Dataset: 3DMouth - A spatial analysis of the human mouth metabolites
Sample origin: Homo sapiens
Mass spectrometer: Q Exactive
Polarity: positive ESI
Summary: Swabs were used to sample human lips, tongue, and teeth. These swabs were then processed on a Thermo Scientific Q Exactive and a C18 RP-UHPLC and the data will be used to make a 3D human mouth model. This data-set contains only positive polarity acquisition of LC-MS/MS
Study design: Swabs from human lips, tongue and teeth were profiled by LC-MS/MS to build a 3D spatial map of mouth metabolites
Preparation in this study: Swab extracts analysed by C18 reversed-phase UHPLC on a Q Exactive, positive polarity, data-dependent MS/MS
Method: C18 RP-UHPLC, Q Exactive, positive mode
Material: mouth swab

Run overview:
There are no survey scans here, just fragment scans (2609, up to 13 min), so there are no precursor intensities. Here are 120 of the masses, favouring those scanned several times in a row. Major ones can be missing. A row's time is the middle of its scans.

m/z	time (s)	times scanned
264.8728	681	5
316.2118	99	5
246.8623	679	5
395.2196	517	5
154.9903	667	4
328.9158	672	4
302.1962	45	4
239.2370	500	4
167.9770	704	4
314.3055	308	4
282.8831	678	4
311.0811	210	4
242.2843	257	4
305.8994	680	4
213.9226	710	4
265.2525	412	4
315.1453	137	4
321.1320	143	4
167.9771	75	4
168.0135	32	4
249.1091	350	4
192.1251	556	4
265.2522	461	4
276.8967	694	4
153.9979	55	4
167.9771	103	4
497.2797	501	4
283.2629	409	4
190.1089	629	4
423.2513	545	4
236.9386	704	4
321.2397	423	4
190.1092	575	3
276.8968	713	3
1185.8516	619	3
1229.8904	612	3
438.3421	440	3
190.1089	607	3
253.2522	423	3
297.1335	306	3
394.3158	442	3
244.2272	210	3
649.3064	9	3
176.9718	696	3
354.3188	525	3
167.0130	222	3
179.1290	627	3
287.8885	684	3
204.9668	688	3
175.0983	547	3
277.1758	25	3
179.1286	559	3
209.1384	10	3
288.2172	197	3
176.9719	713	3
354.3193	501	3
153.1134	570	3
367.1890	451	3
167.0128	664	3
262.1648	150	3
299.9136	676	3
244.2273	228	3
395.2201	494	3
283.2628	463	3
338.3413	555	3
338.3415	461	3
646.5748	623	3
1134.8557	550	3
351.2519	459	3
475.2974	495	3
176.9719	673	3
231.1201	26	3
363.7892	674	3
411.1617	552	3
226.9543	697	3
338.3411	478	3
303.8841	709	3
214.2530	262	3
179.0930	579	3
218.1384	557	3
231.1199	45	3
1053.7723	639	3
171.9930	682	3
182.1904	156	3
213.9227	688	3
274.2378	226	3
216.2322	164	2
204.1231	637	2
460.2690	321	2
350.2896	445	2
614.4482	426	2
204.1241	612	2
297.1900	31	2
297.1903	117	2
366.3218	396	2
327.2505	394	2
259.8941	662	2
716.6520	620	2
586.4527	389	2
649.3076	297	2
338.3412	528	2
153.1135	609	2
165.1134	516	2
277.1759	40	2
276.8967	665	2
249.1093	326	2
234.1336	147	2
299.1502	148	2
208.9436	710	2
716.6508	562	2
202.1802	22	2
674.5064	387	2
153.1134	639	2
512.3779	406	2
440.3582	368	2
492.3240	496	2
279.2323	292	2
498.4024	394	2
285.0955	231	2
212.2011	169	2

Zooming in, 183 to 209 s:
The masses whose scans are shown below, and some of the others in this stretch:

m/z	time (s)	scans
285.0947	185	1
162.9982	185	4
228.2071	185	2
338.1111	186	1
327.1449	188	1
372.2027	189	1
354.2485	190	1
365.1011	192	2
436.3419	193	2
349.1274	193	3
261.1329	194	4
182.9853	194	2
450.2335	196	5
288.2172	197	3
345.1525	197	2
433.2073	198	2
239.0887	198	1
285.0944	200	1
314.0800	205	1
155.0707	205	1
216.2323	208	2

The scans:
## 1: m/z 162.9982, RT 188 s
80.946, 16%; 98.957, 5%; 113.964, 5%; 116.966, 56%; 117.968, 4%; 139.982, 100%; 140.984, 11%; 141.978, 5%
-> Likely inorganic or metal-containing ion. Estimated probability 0.80.

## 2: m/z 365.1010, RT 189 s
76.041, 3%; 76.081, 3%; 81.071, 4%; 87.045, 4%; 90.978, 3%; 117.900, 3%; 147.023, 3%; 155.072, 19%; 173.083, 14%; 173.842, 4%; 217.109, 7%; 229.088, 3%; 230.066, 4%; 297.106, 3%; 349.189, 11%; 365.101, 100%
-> Ion formula probably C19H18NaO6+. This scan alone may not settle the call. Estimated probability 0.72.
Assigned peaks: 81.071 C6H9+ | 87.045 C4H7O2+ | 155.072 C8H11O3+ | 173.083 C8H13O4+ | 229.088 C14H13O3+ | 365.101 precursor

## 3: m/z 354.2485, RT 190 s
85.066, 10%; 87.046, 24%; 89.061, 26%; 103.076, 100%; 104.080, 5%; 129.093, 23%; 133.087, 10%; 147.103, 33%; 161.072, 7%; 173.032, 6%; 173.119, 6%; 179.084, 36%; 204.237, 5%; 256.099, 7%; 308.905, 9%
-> Ion C16H36NO7+, likely [M+NH4]+ of C16H32O7; structure open. Estimated probability 0.85. Class: Organooxygen compounds.
Assigned peaks: 85.066 C5H9O+ | 87.046 C4H7O2+ | 89.061 C4H9O2+ | 103.076 C5H11O2+ | 129.093 C7H13O2+ | 133.087 C6H13O3+ | 147.103 C7H15O3+ | 173.119 C9H17O3+

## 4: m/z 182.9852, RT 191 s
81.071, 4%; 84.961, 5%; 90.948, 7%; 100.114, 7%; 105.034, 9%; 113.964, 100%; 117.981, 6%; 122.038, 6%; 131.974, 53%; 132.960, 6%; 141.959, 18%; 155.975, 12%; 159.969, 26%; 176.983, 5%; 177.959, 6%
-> Likely inorganic or metal-containing ion. Estimated probability 0.80.

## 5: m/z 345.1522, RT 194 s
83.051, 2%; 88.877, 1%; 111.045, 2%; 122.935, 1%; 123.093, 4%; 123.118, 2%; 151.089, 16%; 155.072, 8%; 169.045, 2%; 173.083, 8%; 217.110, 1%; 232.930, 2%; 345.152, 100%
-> Small ions: 123.118 C9H15+, 123.093 C7H11N2+, 83.051 C5H7O+. No formula scored well. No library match.

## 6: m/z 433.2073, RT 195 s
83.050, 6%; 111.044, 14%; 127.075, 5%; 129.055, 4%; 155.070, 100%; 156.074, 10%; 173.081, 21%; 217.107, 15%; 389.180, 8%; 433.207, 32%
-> Tentatively 1,4,7,14,17,20-hexaoxacyclohexacosane-8,13,21,26-tetrone, O=C1CCCCC(=O)OCCOCCOC(=O)CCCCC(=O)OCCOCCO1 (C20H32O10, [M+H]+). Estimated probability 0.67. Class: Carboxylic acids and derivatives.
Assigned peaks: 83.050 C5H7O+ | 111.044 C6H7O2+ | 127.075 C7H11O2+ | 129.055 C6H9O3+ | 155.070 C8H11O3+ | 173.081 C8H13O4+ | 217.107 C10H17O5+ | 389.180 C18H29O9+ loss of C2H4O | 433.207 precursor
Structure candidates for C20H32O10 [M+H]+, most likely first: 1,4,7,14,17,20-hexaoxacyclohexacosane-8,13,21,26-tetrone, O=C1CCCCC(=O)OCCOCCOC(=O)CCCCC(=O)OCCOCCO1, p=0.67 | not listed, p=0.33

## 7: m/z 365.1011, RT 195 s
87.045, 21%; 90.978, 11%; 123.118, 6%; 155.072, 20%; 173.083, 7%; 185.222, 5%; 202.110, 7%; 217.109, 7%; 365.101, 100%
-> Ion formula probably C19H18NaO6+. This scan alone may not settle the call. Estimated probability 0.72.
Assigned peaks: 87.045 C4H7O2+ | 155.072 C8H11O3+ | 173.083 C8H13O4+ | 365.101 precursor

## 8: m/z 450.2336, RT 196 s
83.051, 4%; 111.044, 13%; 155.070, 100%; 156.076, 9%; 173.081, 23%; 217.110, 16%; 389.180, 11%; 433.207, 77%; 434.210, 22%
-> [M+NH4]+ of C20H32O10, probably 1,4,7,14,17,20-hexaoxacyclohexacosane-8,13,21,26-tetrone, O=C1CCCCC(=O)OCCOCCOC(=O)CCCCC(=O)OCCOCCO1. Estimated probability 0.74. Class: Carboxylic acids and derivatives.
Assigned peaks: 83.051 C5H7O+ | 111.044 C6H7O2+ | 155.070 C8H11O3+ | 173.081 C8H13O4+ | 389.180 C18H29O9+ loss of C2H7NO | 433.207 C20H33O10+ loss of NH3
Structure candidates for C20H32O10 [M+NH4]+, most likely first: 1,4,7,14,17,20-hexaoxacyclohexacosane-8,13,21,26-tetrone, O=C1CCCCC(=O)OCCOCCOC(=O)CCCCC(=O)OCCOCCO1, p=0.74 | not listed, p=0.26

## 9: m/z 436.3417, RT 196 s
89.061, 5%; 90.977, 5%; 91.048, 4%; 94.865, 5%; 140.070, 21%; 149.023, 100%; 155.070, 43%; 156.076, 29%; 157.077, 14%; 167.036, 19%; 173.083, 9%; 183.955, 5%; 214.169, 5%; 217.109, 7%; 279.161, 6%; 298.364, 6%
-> The ion is C26H46NO4+. Estimated probability 0.95. Class: Benzene and substituted derivatives. This scan alone may not settle the call.
Assigned peaks: 149.023 C8H5O3+ | 155.070 C8H11O3+ | 167.036 C8H7O4+ | 173.083 C8H13O4+ | 279.161 C16H23O4+

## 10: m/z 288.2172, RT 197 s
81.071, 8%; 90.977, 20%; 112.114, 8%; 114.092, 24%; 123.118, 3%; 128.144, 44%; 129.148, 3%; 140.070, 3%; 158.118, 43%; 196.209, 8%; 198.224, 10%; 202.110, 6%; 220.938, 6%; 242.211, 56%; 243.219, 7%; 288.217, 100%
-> The ion is C15H30NO4+. Estimated probability 0.98. Class: Carboxylic acids and derivatives. This scan alone may not settle the call.
Assigned peaks: 81.071 C6H9+ | 112.114 C7H14N+ | 114.092 C6H12NO+ | 123.118 C9H15+ | 128.144 C8H18N+ | 158.118 C8H16NO2+ | 196.209 C13H26N+ loss of C2H4O4 | 198.224 C13H28N+ loss of C2H2O4 | 202.110 C9H16NO4+ loss of C6H14 | 242.211 C14H28NO2+ loss of CH2O2 | 288.217 precursor

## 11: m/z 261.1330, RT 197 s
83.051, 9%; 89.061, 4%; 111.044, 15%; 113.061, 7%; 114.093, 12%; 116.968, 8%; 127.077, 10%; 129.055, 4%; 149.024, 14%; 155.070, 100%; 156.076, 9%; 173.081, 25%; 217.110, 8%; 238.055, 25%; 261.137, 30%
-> Probably not a sample metabolite as such: magnesium adduct ion, MgC12H19N3O2+. Estimated probability 0.65.

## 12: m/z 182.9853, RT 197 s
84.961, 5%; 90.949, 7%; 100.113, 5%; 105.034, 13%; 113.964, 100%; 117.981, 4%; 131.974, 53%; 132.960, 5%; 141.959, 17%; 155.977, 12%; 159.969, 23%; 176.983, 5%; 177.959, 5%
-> Likely inorganic or metal-containing ion. Estimated probability 0.80.

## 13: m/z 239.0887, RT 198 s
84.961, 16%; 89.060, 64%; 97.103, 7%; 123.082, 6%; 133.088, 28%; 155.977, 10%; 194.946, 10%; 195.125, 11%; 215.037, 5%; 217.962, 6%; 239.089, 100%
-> Tentatively Lactone G (AA-DEG), O=C1CCCCC(=O)OCCOCCO1 (C10H16O5, [M+Na]+). This ion alone may not settle the call. Estimated probability 0.58.
Assigned peaks: 89.060 C4H9O2+ | 97.103 C7H13+ | 123.082 C8H11O+ | 133.088 C6H13O3+ | 239.089 precursor

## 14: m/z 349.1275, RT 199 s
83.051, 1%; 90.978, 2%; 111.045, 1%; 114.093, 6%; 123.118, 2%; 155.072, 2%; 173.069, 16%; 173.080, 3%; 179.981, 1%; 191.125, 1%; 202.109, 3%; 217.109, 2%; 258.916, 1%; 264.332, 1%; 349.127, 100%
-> Small ions: 123.118 C9H15+, 114.093 C6H12NO+, 83.051 C5H7O+. No formula scored well. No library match.

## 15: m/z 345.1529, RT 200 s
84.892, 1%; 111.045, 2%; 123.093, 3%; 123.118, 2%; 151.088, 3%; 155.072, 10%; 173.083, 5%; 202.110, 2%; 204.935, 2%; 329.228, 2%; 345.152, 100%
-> Possibly a dimer of the ion at 173.083. Small ions: 123.118 C9H15+, 123.093 C7H11N2+. Tentative formulas, best first: C12H21N6O6+, score 0.09. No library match.

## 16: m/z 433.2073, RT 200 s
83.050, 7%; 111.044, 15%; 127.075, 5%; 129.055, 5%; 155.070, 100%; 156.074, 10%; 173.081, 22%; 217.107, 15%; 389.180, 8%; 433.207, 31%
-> Tentatively 1,4,7,14,17,20-hexaoxacyclohexacosane-8,13,21,26-tetrone, O=C1CCCCC(=O)OCCOCCOC(=O)CCCCC(=O)OCCOCCO1 (C20H32O10, [M+H]+). Estimated probability 0.67. Class: Carboxylic acids and derivatives.
Assigned peaks: 83.050 C5H7O+ | 111.044 C6H7O2+ | 127.075 C7H11O2+ | 129.055 C6H9O3+ | 155.070 C8H11O3+ | 173.081 C8H13O4+ | 217.107 C10H17O5+ | 389.180 C18H29O9+ loss of C2H4O | 433.207 precursor
Structure candidates for C20H32O10 [M+H]+, most likely first: 1,4,7,14,17,20-hexaoxacyclohexacosane-8,13,21,26-tetrone, O=C1CCCCC(=O)OCCOCCOC(=O)CCCCC(=O)OCCOCCO1, p=0.67 | not listed, p=0.33

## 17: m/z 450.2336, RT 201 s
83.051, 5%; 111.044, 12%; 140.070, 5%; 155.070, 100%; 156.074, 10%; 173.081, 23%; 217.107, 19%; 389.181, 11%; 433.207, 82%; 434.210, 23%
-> [M+NH4]+ of C20H32O10, probably 1,4,7,14,17,20-hexaoxacyclohexacosane-8,13,21,26-tetrone, O=C1CCCCC(=O)OCCOCCOC(=O)CCCCC(=O)OCCOCCO1. Estimated probability 0.74. Class: Carboxylic acids and derivatives.
Assigned peaks: 83.051 C5H7O+ | 111.044 C6H7O2+ | 155.070 C8H11O3+ | 173.081 C8H13O4+ | 217.107 C10H17O5+ | 389.181 C18H29O9+ loss of C2H7NO | 433.207 C20H33O10+ loss of NH3
Structure candidates for C20H32O10 [M+NH4]+, most likely first: 1,4,7,14,17,20-hexaoxacyclohexacosane-8,13,21,26-tetrone, O=C1CCCCC(=O)OCCOCCOC(=O)CCCCC(=O)OCCOCCO1, p=0.74 | not listed, p=0.26

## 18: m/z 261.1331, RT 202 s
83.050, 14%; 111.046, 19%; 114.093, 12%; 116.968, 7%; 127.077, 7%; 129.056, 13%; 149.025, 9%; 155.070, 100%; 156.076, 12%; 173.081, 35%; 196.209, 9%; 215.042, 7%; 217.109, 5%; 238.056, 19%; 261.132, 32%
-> Probably not a sample metabolite as such: magnesium adduct ion, MgC12H19N3O2+. Estimated probability 0.65.

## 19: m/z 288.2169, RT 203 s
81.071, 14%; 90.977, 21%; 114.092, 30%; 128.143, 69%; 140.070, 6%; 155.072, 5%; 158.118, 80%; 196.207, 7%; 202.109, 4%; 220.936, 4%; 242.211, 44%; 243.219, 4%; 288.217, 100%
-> The ion is C15H30NO4+. Estimated probability 0.97. Class: Carboxylic acids and derivatives. This scan alone may not settle the call.
Assigned peaks: 81.071 C6H9+ | 114.092 C6H12NO+ | 128.143 C8H18N+ | 155.072 C8H11O3+ | 158.118 C8H16NO2+ | 196.207 C13H26N+ loss of C2H4O4 | 202.109 C9H16NO4+ loss of C6H14 | 242.211 C14H28NO2+ loss of CH2O2 | 288.217 precursor

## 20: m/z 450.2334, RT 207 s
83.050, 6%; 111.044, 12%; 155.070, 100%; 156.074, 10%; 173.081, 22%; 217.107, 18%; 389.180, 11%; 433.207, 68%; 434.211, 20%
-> [M+NH4]+ of C20H32O10, probably 1,4,7,14,17,20-hexaoxacyclohexacosane-8,13,21,26-tetrone, O=C1CCCCC(=O)OCCOCCOC(=O)CCCCC(=O)OCCOCCO1. Estimated probability 0.74. Class: Carboxylic acids and derivatives.
Assigned peaks: 83.050 C5H7O+ | 111.044 C6H7O2+ | 155.070 C8H11O3+ | 173.081 C8H13O4+ | 217.107 C10H17O5+ | 389.180 C18H29O9+ loss of C2H7NO | 433.207 C20H33O10+ loss of NH3
Structure candidates for C20H32O10 [M+NH4]+, most likely first: 1,4,7,14,17,20-hexaoxacyclohexacosane-8,13,21,26-tetrone, O=C1CCCCC(=O)OCCOCCOC(=O)CCCCC(=O)OCCOCCO1, p=0.74 | not listed, p=0.26

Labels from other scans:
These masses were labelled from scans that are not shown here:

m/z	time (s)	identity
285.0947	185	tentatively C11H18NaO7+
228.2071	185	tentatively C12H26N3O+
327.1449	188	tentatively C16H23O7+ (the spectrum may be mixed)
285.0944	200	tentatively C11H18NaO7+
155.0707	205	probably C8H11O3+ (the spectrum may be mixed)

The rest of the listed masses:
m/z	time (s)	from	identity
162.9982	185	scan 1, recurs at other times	probably an inorganic or metal-containing ion (perhaps background, or a peak's tail)
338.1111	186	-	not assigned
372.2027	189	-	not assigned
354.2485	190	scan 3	probably C16H32O7 [M+NH4]+
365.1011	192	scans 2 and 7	tentatively C19H18NaO6+
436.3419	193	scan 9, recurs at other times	probably C26H46NO4+ (perhaps background, or a peak's tail)
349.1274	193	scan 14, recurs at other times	not assigned (perhaps background, or a peak's tail)
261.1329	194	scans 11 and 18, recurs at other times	probably a magnesium adduct ion (perhaps background, or a peak's tail)
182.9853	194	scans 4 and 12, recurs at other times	probably an inorganic or metal-containing ion (perhaps background, or a peak's tail)
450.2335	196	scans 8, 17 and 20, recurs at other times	likely 1,4,7,14,17,20-hexaoxacyclohexacosane-8,13,21,26-tetrone, C20H32O10 [M+NH4]+, usually a lab contaminant (perhaps background, or a peak's tail)
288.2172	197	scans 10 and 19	probably C15H30NO4+
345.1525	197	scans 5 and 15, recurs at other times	not assigned (perhaps background, or a peak's tail)
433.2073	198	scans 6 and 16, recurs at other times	tentatively 1,4,7,14,17,20-hexaoxacyclohexacosane-8,13,21,26-tetrone, C20H32O10 [M+H]+, usually a lab contaminant (perhaps background, or a peak's tail)
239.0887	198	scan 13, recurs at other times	tentatively Lactone G (AA-DEG), C10H16O5 [M+Na]+, usually a lab contaminant (perhaps background, or a peak's tail)
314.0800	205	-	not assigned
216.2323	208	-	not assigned